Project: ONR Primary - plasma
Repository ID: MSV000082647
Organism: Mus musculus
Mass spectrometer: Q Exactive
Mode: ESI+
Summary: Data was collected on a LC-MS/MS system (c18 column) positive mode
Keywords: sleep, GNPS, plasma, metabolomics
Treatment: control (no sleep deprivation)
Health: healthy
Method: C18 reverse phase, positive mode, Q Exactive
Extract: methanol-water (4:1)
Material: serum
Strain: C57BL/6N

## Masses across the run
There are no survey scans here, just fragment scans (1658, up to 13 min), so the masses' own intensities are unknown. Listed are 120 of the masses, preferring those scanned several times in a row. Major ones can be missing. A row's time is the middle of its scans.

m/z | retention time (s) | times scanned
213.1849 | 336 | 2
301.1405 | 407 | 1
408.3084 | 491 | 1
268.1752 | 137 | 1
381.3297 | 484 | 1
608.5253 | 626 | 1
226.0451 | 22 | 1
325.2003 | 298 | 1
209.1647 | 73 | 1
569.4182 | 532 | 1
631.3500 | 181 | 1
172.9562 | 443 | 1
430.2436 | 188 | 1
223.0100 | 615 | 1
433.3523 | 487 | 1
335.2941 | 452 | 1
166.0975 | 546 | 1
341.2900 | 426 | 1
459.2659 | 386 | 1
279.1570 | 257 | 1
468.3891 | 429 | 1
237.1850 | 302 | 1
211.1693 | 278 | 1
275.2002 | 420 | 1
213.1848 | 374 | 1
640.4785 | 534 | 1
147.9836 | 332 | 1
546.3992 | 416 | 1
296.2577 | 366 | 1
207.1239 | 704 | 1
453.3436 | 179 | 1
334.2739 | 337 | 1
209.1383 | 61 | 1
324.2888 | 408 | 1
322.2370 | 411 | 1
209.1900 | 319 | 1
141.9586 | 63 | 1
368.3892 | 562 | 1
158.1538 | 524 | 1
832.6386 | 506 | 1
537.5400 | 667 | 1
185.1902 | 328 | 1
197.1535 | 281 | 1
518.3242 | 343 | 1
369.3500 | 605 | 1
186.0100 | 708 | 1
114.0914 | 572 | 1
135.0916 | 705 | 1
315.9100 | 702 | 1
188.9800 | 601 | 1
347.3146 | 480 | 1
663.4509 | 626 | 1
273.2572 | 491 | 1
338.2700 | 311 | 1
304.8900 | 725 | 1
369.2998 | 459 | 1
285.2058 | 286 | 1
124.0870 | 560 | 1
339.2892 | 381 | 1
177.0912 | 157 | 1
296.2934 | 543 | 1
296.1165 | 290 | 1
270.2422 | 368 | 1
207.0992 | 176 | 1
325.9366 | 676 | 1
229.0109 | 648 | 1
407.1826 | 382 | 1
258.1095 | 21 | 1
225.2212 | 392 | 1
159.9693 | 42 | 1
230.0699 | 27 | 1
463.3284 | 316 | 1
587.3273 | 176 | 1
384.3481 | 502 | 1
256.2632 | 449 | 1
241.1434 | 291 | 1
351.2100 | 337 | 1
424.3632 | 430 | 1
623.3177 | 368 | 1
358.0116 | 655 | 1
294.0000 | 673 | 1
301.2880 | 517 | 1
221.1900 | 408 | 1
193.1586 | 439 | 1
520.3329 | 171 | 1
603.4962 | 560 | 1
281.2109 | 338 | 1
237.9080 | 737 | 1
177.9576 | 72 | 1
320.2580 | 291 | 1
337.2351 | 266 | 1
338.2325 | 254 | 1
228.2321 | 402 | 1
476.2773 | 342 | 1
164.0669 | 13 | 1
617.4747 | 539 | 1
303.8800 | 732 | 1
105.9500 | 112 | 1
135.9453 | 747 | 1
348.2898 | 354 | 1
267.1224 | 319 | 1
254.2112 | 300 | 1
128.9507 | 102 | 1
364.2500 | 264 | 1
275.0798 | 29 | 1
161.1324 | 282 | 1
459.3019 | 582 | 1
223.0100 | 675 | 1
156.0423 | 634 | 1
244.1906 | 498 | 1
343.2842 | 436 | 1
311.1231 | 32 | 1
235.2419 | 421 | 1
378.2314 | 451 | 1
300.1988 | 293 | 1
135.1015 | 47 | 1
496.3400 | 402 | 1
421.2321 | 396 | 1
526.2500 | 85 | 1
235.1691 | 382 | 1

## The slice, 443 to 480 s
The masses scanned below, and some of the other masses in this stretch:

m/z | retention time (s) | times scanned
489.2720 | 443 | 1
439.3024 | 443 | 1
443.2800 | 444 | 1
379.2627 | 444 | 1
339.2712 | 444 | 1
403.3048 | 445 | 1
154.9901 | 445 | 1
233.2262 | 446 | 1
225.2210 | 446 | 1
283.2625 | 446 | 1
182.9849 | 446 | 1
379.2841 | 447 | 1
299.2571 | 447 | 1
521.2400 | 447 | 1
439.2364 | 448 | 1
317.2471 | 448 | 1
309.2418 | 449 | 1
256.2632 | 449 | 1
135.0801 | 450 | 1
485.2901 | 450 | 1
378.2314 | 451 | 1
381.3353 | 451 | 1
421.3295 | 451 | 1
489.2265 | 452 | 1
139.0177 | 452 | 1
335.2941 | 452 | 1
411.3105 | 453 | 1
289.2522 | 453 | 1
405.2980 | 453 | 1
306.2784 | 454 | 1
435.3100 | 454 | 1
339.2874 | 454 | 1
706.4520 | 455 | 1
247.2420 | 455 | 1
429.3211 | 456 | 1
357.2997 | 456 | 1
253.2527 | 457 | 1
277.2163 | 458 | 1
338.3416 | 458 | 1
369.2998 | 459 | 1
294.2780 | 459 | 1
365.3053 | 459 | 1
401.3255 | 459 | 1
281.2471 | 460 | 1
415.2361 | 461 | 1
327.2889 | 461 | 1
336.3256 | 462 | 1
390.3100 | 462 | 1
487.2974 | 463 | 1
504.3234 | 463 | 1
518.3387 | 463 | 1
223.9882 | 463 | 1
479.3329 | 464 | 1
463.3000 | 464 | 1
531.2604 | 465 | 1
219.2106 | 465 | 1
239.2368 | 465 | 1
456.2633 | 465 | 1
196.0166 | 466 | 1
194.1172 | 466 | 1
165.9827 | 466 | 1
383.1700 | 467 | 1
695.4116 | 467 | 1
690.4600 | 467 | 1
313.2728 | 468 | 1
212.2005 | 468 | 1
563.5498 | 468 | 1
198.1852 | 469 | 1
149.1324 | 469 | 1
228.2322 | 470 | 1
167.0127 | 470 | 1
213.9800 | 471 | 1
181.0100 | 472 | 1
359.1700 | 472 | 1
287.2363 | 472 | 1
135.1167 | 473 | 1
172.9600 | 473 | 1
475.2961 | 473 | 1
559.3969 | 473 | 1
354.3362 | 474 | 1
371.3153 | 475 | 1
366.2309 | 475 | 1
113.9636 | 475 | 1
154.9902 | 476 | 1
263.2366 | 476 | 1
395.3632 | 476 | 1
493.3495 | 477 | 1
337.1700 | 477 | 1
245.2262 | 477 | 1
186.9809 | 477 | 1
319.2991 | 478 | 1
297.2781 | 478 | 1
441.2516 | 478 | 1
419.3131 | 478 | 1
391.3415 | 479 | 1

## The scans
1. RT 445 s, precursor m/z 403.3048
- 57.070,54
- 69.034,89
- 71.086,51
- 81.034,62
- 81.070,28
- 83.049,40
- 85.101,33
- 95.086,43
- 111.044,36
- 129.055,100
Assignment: Tentatively Span 40, CCCCCCCCCCCCCCCC(=O)OCC(O)C1OCC(O)C1O or a related isomer (C22H42O6, [M+H]+). Class: Fatty Acyls.
Peak formulas, by exact mass: 57.070 C4H9+ | 69.034 C4H5O+ | 71.086 C5H11+ | 81.034 C5H5O+ | 81.070 C6H9+ | 83.049 C5H7O+ | 85.101 C6H13+ | 95.086 C7H11+ | 111.044 C6H7O2+ | 129.055 C6H9O3+

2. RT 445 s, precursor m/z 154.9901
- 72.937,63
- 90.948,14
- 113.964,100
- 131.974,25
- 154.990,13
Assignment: Likely inorganic or metal-containing ion.

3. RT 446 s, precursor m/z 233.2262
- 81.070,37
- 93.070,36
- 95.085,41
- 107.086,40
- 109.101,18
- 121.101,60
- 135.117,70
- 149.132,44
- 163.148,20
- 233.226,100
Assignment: Composition C17H29+; not identified further.
Peak formulas, by exact mass: 81.070 C6H9+ | 93.070 C7H9+ | 95.085 C7H11+ | 107.086 C8H11+ | 109.101 C8H13+ | 121.101 C9H13+ | 135.117 C10H15+ | 149.132 C11H17+ | 163.148 C12H19+ | 233.226 precursor

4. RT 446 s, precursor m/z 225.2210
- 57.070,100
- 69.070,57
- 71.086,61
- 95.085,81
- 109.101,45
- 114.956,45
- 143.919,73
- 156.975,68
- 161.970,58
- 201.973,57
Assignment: Composition C15H29O+; not identified further. Some main peaks are unassigned, so the spectrum may be mixed.

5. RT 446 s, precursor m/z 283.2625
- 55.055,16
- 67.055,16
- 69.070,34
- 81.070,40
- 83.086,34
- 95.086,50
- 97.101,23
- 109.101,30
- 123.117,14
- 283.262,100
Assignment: Likely formula C18H34O2 ([M+H]+, ion C18H35O2+).
Peak formulas, by exact mass: 55.055 C4H7+ | 67.055 C5H7+ | 69.070 C5H9+ | 81.070 C6H9+ | 83.086 C6H11+ | 95.086 C7H11+ | 97.101 C7H13+ | 109.101 C8H13+ | 123.117 C9H15+ | 283.262 precursor

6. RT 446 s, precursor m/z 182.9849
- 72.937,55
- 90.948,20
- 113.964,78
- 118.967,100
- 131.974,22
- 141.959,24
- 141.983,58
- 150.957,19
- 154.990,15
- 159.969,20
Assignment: Likely inorganic or metal-containing ion.

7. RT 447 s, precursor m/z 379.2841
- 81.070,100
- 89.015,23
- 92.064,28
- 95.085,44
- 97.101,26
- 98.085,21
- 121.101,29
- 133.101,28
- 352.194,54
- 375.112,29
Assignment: Tentative composition C23H39O4+.
Peak formulas, by exact mass: 81.070 C6H9+ | 95.085 C7H11+ | 97.101 C7H13+ | 121.101 C9H13+ | 133.101 C10H13+

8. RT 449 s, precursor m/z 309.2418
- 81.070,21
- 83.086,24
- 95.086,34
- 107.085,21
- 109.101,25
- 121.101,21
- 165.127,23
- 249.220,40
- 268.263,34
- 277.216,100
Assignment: Composition C19H33O3+; not identified further.
Peak formulas, by exact mass: 81.070 C6H9+ | 83.086 C6H11+ | 95.086 C7H11+ | 107.085 C8H11+ | 109.101 C8H13+ | 121.101 C9H13+ | 165.127 C11H17O+ | 277.216 C18H29O2+

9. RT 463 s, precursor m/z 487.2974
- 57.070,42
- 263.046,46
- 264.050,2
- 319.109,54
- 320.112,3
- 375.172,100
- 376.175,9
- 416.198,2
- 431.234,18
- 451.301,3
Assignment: Tentatively CC(C)(C)c1cc2c(c(C(C)(C)C)c1)OP(=O)(O)Oc1c(cc(C(C)(C)C)cc1C(C)(C)C)C2 (C29H43O4P, [M+H]+).
Peak formulas, by exact mass: 57.070 C4H9+ | 263.046 C13H12O4P+ | 319.109 C17H20O4P+ | 375.172 C21H28O4P+ | 431.234 C25H36O4P+
Ranked candidates for C29H43O4P [M+H]+: CC(C)(C)c1cc2c(c(C(C)(C)C)c1)OP(=O)(O)Oc1c(cc(C(C)(C)C)cc1C(C)(C)C)C2, p=0.53 | CC(C)(C)c1ccc2c(C(C)(C)C)c1Cc1c(C(C)(C)C)ccc(c1C(C)(C)C)OP(=O)(O)O2, p=0.04 | COP1(=O)Oc2c(cc(C(C)(C)C)cc2C(C)(C)C)-c2cc(C(C)(C)C)cc(C(C)(C)C)c2O1, p=0.04 | CC(C)(C)c1cc2c(c(C(C)(C)C)c1)Cc1c(cc(C(C)(C)C)cc1C(C)(C)C)OP(=O)(O)O2, p=0.04 | other, p=0.35

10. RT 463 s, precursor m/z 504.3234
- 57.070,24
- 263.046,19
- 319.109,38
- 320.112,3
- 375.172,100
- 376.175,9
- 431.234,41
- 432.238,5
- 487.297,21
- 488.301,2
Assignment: Appears at about the same time as scan 9, and the two masses fit one molecule, C29H43O4P, as [M+H]+ there and [M+NH4]+ here. Tentatively CC(C)(C)c1cc2c(c(C(C)(C)C)c1)OP(=O)(O)Oc1c(cc(C(C)(C)C)cc1C(C)(C)C)C2 (C29H43O4P, [M+NH4]+).
Peak formulas, by exact mass: 57.070 C4H9+ | 263.046 C13H12O4P+ | 319.109 C17H20O4P+ | 375.172 C21H28O4P+ | 431.234 C25H36O4P+ | 487.297 C29H44O4P+
Ranked candidates for C29H43O4P [M+NH4]+: CC(C)(C)c1cc2c(c(C(C)(C)C)c1)OP(=O)(O)Oc1c(cc(C(C)(C)C)cc1C(C)(C)C)C2, p=0.62 | other, p=0.38

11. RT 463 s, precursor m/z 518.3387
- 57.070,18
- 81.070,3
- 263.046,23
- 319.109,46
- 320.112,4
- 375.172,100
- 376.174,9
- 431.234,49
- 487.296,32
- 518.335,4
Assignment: Mass differences fit CH5N to 487.296. By mass alone: 57.070 C4H9+. Ranked ion formulas (unconfirmed): C30H49NO4P+, score 0.38. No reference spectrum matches.

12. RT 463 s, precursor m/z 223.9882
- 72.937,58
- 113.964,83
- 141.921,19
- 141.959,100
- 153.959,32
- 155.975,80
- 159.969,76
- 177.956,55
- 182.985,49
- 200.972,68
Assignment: Likely inorganic or metal-containing ion.

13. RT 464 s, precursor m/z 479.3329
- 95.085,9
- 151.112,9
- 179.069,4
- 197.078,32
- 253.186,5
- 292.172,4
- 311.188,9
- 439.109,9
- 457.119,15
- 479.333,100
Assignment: Tentative composition C26H48NaO6+. A better scan would help confirm this.
Peak formulas, by exact mass: 95.085 C7H11+ | 151.112 C10H15O+ | 197.078 C8H14NaO4+ | 479.333 precursor

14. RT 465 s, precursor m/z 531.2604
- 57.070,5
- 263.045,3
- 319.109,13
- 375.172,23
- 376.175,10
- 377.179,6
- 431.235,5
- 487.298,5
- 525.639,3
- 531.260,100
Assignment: Comes out with scan 9, and together they fit one molecule, C29H43O4P, as [M+H]+ there and [M+2Na-H]+ here. Going by this scan only: By mass alone: 57.070 C4H9+. No confident formula. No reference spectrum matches.

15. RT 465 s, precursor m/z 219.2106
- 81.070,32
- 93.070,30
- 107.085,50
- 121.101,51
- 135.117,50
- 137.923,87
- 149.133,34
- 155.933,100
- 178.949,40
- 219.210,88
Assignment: Composition C16H27+; not identified further.
Peak formulas, by exact mass: 81.070 C6H9+ | 93.070 C7H9+ | 107.085 C8H11+ | 121.101 C9H13+ | 135.117 C10H15+ | 149.133 C11H17+ | 219.210 precursor

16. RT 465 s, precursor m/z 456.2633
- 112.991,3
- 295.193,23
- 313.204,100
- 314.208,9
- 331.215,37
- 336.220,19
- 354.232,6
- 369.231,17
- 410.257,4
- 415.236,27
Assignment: No confident formula. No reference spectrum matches.

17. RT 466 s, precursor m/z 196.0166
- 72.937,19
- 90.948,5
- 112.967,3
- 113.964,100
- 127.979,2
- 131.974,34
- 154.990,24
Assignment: Likely inorganic or metal-containing ion.

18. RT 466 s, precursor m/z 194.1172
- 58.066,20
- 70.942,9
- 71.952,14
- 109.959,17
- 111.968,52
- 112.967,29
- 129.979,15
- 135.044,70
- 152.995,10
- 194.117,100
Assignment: Tentatively (4-carboxyphenyl)methyl-trimethylazanium, C[N+](C)(C)Cc1ccc(C(=O)O)cc1 (C11H16NO2, [M]+).

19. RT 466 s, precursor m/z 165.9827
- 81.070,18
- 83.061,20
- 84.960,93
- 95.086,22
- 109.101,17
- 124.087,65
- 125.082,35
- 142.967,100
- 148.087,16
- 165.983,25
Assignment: Likely inorganic or metal-containing ion. A better scan would help confirm this.

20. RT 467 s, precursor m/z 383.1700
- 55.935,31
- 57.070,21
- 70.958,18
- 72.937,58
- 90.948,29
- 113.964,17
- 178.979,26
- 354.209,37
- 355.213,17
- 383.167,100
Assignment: Likely iron adduct ion: FeC13H33N3O6+. A better scan would help confirm this.

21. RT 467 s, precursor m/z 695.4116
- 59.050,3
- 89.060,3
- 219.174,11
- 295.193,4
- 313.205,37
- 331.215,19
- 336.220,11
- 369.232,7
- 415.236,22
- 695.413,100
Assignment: Tentative composition C39H60NaO9+. This ion alone may not settle the call.

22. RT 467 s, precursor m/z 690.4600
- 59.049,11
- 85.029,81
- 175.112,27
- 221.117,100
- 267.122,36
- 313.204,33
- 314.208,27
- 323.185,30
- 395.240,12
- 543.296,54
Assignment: Tentative composition C39H64NO9+.
Peak formulas, by exact mass: 59.049 C3H7O+ | 85.029 C4H5O2+ | 175.112 C12H15O+ | 221.117 C13H17O3+ | 267.122 C14H19O5+ | 313.204 C20H27NO2+• | 323.185 C18H27O5+

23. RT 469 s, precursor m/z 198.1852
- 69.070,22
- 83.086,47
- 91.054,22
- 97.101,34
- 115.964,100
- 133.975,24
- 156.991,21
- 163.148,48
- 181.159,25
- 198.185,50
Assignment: Composition C12H24NO+; not identified further.
Peak formulas, by exact mass: 69.070 C5H9+ | 83.086 C6H11+ | 91.054 C7H7+ | 97.101 C7H13+ | 163.148 C12H19+ | 181.159 C12H21O+ | 198.185 precursor

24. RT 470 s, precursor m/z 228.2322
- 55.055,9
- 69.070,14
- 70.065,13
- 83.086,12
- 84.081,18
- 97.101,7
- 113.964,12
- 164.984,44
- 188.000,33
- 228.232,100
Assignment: Likely formula C14H29NO ([M+H]+, ion C14H30NO+).

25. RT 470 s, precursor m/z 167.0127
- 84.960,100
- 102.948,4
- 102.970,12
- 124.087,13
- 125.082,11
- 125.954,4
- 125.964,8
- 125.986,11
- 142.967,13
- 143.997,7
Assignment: Likely inorganic or metal-containing ion.

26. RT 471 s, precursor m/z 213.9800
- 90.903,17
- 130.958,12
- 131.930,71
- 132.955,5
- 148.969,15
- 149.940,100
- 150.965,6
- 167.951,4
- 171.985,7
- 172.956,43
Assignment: Likely inorganic or metal-containing ion.

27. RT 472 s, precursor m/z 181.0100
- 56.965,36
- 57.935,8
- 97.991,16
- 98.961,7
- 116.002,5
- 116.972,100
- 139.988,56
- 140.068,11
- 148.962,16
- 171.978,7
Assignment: Likely inorganic or metal-containing ion.

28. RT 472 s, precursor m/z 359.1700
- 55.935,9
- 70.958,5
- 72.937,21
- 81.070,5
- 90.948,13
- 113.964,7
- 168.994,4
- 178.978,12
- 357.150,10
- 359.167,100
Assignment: Likely iron adduct ion: FeC17H35O2S+.

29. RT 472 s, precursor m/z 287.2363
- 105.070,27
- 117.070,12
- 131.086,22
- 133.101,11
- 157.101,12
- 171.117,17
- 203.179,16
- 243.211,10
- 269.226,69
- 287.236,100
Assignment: Likely formula C20H32O2 ([M+H-H2O]+, ion C20H31O+).
Peak formulas, by exact mass: 105.070 C8H9+ | 117.070 C9H9+ | 131.086 C10H11+ | 133.101 C10H13+ | 157.101 C12H13+ | 171.117 C13H15+ | 203.179 C15H23+ | 243.211 C18H27+ | 269.226 C20H29+ | 287.236 precursor

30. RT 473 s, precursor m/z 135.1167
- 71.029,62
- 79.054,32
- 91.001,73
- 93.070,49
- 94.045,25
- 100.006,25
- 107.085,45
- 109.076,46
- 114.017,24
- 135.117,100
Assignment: Composition C10H15+; not identified further.

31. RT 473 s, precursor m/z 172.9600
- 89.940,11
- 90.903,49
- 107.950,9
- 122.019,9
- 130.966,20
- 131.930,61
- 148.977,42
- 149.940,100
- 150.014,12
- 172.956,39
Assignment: Likely inorganic or metal-containing ion.

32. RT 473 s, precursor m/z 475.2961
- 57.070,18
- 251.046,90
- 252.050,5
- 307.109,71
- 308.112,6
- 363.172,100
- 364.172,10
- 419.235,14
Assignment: Likely formula C28H43O4P ([M+H]+, ion C28H44O4P+).
Peak formulas, by exact mass: 57.070 C4H9+ | 251.046 C12H12O4P+ | 307.109 C16H20O4P+ | 363.172 C20H28O4P+ | 419.235 C24H36O4P+

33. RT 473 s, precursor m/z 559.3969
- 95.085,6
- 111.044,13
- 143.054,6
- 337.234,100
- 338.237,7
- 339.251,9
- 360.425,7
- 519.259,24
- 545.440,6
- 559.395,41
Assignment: By mass alone: 111.044 C6H7O2+, 95.085 C7H11+. No confident formula. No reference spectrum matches.

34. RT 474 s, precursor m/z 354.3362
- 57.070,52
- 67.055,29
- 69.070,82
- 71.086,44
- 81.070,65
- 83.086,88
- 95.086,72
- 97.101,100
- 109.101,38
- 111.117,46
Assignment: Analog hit: FA 22:1 amide | [M+H]+ | delta +15.9949 | +O. That gives C22H43NO2 ([M+H]+). Likely change: an extra oxygen (hydroxylated or oxidized form). The formula is firmer than the structure.
Peak formulas, by exact mass: 57.070 C4H9+ | 67.055 C5H7+ | 69.070 C5H9+ | 71.086 C5H11+ | 81.070 C6H9+ | 83.086 C6H11+ | 95.086 C7H11+ | 97.101 C7H13+ | 109.101 C8H13+ | 111.117 C8H15+

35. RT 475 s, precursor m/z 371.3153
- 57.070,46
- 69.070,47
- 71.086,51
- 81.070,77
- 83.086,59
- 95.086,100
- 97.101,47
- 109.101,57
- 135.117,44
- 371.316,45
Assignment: [M+H]+ of C22H42O4; probably Docosanedioate, O=C(O)CCCCCCCCCCCCCCCCCCCCC(=O)O or a near isomer.
Peak formulas, by exact mass: 57.070 C4H9+ | 69.070 C5H9+ | 71.086 C5H11+ | 81.070 C6H9+ | 83.086 C6H11+ | 95.086 C7H11+ | 97.101 C7H13+ | 109.101 C8H13+ | 135.117 C10H15+ | 371.316 precursor

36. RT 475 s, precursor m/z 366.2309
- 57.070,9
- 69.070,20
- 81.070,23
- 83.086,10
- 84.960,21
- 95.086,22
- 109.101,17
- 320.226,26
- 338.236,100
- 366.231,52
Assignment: Mass differences fit CO to 338.236, CH2O2 to 320.226. Ranked ion formulas (unconfirmed): C17H36NO5S+, score 0.57. Top candidate: [M+H]+ of C17H35NO5S. Assuming C17H36NO5S+: fragment formulas: 338.236 C16H36NO4S+, 320.226 C16H34NO3S+, 109.101 C8H13+, 95.086 C7H11+, 83.086 C6H11+, 81.070 C6H9+, 69.070 C5H9+, 57.070 C4H9+. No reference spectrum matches.

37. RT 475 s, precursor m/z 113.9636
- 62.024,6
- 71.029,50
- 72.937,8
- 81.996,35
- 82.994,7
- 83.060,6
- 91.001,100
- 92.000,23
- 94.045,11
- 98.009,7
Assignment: No confident formula. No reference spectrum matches.

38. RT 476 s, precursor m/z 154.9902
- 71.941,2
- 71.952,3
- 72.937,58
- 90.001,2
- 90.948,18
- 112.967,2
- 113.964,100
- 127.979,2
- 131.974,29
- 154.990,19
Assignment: Likely inorganic or metal-containing ion.

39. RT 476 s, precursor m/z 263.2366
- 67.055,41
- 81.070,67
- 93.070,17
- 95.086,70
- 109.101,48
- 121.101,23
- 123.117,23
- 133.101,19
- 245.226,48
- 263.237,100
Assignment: Composition C18H31O+; not identified further.
Peak formulas, by exact mass: 67.055 C5H7+ | 81.070 C6H9+ | 93.070 C7H9+ | 95.086 C7H11+ | 109.101 C8H13+ | 121.101 C9H13+ | 123.117 C9H15+ | 133.101 C10H13+ | 245.226 C18H29+ | 263.237 precursor

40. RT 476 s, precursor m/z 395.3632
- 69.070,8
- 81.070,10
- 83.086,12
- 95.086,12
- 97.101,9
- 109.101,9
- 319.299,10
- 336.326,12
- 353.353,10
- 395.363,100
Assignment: Tentative composition C24H47N2O2+.
Peak formulas, by exact mass: 69.070 C5H9+ | 81.070 C6H9+ | 83.086 C6H11+ | 95.086 C7H11+ | 97.101 C7H13+ | 109.101 C8H13+ | 319.299 C22H39O+ | 336.326 C22H42NO+ | 353.353 C22H45N2O+ | 395.363 precursor

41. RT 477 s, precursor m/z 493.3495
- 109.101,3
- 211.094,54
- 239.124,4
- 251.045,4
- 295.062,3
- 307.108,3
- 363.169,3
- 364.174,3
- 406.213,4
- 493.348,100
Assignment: Tentative composition C27H50NaO6+.
Peak formulas, by exact mass: 109.101 C8H13+ | 211.094 C9H16NaO4+ | 239.124 C11H20NaO4+ | 493.348 precursor

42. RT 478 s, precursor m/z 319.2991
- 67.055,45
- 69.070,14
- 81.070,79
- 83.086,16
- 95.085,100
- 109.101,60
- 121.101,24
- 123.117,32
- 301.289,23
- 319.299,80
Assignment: Composition C22H39O+; not identified further. Class: Fatty Acyls.
Peak formulas, by exact mass: 67.055 C5H7+ | 69.070 C5H9+ | 81.070 C6H9+ | 83.086 C6H11+ | 95.085 C7H11+ | 109.101 C8H13+ | 121.101 C9H13+ | 123.117 C9H15+ | 301.289 C22H37+ | 319.299 precursor

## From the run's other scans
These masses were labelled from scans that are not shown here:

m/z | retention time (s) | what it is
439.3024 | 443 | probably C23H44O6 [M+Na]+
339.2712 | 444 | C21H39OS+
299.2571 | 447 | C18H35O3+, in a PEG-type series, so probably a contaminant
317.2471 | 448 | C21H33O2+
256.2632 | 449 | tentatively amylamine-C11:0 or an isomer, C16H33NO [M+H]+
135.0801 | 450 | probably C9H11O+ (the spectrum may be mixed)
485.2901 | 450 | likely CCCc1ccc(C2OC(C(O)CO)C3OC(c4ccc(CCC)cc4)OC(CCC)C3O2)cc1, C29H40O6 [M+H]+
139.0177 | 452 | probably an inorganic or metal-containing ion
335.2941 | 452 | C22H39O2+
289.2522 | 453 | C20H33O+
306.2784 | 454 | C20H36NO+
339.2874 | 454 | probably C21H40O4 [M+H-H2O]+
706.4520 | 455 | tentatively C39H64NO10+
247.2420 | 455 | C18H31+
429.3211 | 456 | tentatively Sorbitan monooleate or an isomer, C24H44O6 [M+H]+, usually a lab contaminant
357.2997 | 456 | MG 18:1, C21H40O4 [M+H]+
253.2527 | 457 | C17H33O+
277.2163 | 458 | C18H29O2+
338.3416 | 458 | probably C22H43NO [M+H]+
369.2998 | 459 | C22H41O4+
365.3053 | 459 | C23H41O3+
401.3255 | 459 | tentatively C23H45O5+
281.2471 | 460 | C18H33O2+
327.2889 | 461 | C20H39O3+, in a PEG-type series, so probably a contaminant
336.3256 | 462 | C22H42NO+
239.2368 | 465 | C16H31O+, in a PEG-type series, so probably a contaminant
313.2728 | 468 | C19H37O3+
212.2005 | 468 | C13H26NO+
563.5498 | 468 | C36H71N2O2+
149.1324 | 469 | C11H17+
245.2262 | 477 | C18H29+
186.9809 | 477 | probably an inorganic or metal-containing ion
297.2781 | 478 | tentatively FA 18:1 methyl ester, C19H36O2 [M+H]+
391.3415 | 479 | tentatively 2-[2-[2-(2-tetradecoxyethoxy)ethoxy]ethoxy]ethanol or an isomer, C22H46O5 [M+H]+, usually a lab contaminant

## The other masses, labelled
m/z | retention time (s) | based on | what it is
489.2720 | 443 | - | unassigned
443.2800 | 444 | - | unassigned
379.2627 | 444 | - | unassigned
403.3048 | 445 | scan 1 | tentatively Span 40 or an isomer, C22H42O6 [M+H]+, usually a lab contaminant
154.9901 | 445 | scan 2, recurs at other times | probably an inorganic or metal-containing ion (perhaps background, or a peak's tail)
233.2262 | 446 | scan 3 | C17H29+
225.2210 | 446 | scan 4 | probably C15H29O+ (the spectrum may be mixed)
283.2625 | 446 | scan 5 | probably C18H34O2 [M+H]+, in a PEG-type series, so probably a contaminant
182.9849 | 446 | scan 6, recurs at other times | probably an inorganic or metal-containing ion (perhaps background, or a peak's tail)
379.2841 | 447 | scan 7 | tentatively C23H39O4+
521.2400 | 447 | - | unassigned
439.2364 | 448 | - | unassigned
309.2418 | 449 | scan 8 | C19H33O3+
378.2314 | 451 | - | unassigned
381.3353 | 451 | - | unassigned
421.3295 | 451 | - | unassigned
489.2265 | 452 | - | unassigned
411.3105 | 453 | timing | probably [M+H-H2O]+ of the molecule that gives 429.3211 (tentatively Sorbitan monooleate or an isomer), usually a lab contaminant
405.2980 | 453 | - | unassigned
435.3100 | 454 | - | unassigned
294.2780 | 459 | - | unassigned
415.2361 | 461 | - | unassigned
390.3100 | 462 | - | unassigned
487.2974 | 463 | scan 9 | tentatively CC(C)(C)c1cc2c(c(C(C)(C)C)c1)OP(=O)(O)Oc1c(cc(C(C)(C)C)cc1C(C)(C)C)C2, C29H43O4P [M+H]+, usually a lab contaminant
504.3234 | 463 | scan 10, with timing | probably [M+NH4]+ of the molecule that gives 487.2974 (C29H43O4P), usually a lab contaminant
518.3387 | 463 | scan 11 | unassigned
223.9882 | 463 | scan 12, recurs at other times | probably an inorganic or metal-containing ion (perhaps background, or a peak's tail)
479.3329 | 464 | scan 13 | tentatively C26H48NaO6+
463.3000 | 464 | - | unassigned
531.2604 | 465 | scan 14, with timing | probably [M+2Na-H]+ of the molecule that gives 487.2974 (C29H43O4P), usually a lab contaminant
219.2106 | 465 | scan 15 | C16H27+
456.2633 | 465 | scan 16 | unassigned
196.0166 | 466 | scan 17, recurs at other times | probably an inorganic or metal-containing ion (perhaps background, or a peak's tail)
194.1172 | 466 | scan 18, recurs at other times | tentatively (4-carboxyphenyl)methyl-trimethylazanium, C11H16NO2 [M]+, usually a lab contaminant (perhaps background, or a peak's tail)
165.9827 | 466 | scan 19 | probably an inorganic or metal-containing ion
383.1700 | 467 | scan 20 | probably an iron adduct ion
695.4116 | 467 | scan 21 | tentatively C39H60NaO9+
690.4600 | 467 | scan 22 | tentatively C39H64NO9+
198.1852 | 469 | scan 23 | C12H24NO+
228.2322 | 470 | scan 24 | probably C14H29NO [M+H]+
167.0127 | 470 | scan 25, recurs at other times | probably an inorganic or metal-containing ion (perhaps background, or a peak's tail)
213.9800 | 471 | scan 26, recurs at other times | probably an inorganic or metal-containing ion (perhaps background, or a peak's tail)
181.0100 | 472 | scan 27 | probably an inorganic or metal-containing ion
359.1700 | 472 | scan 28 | probably an iron adduct ion
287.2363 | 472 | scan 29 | probably C20H32O2 [M+H-H2O]+
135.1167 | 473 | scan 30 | probably C10H15+
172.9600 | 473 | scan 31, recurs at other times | probably an inorganic or metal-containing ion (perhaps background, or a peak's tail)
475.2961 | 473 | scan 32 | probably C28H43O4P [M+H]+
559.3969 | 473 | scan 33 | unassigned
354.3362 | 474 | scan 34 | probably C22H43NO2 [M+H]+
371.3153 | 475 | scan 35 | likely Docosanedioate or an isomer, C22H42O4 [M+H]+, though it lies in a PEG-type series
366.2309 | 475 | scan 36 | unassigned
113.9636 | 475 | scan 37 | unassigned
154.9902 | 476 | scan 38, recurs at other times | probably an inorganic or metal-containing ion (perhaps background, or a peak's tail)
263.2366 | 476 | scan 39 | C18H31O+
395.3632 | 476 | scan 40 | tentatively C24H47N2O2+
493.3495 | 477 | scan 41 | tentatively C27H50NaO6+
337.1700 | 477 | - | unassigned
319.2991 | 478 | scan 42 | C22H39O+
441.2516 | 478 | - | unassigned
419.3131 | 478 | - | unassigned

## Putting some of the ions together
- At 456 s, 2 masses probably come from one molecule, tentatively Sorbitan monooleate or an isomer (C24H44O6), usually a lab contaminant: 429.3211 [M+H]+ and 411.3105 [M+H-H2O]+.
- At 463 s, 3 masses probably come from one molecule, tentatively CC(C)(C)c1cc2c(c(C(C)(C)C)c1)OP(=O)(O)Oc1c(cc(C(C)(C)C)cc1C(C)(C)C)C2 (C29H43O4P), usually a lab contaminant: 487.2974 [M+H]+, 504.3234 [M+NH4]+ and 531.2604 [M+2Na-H]+.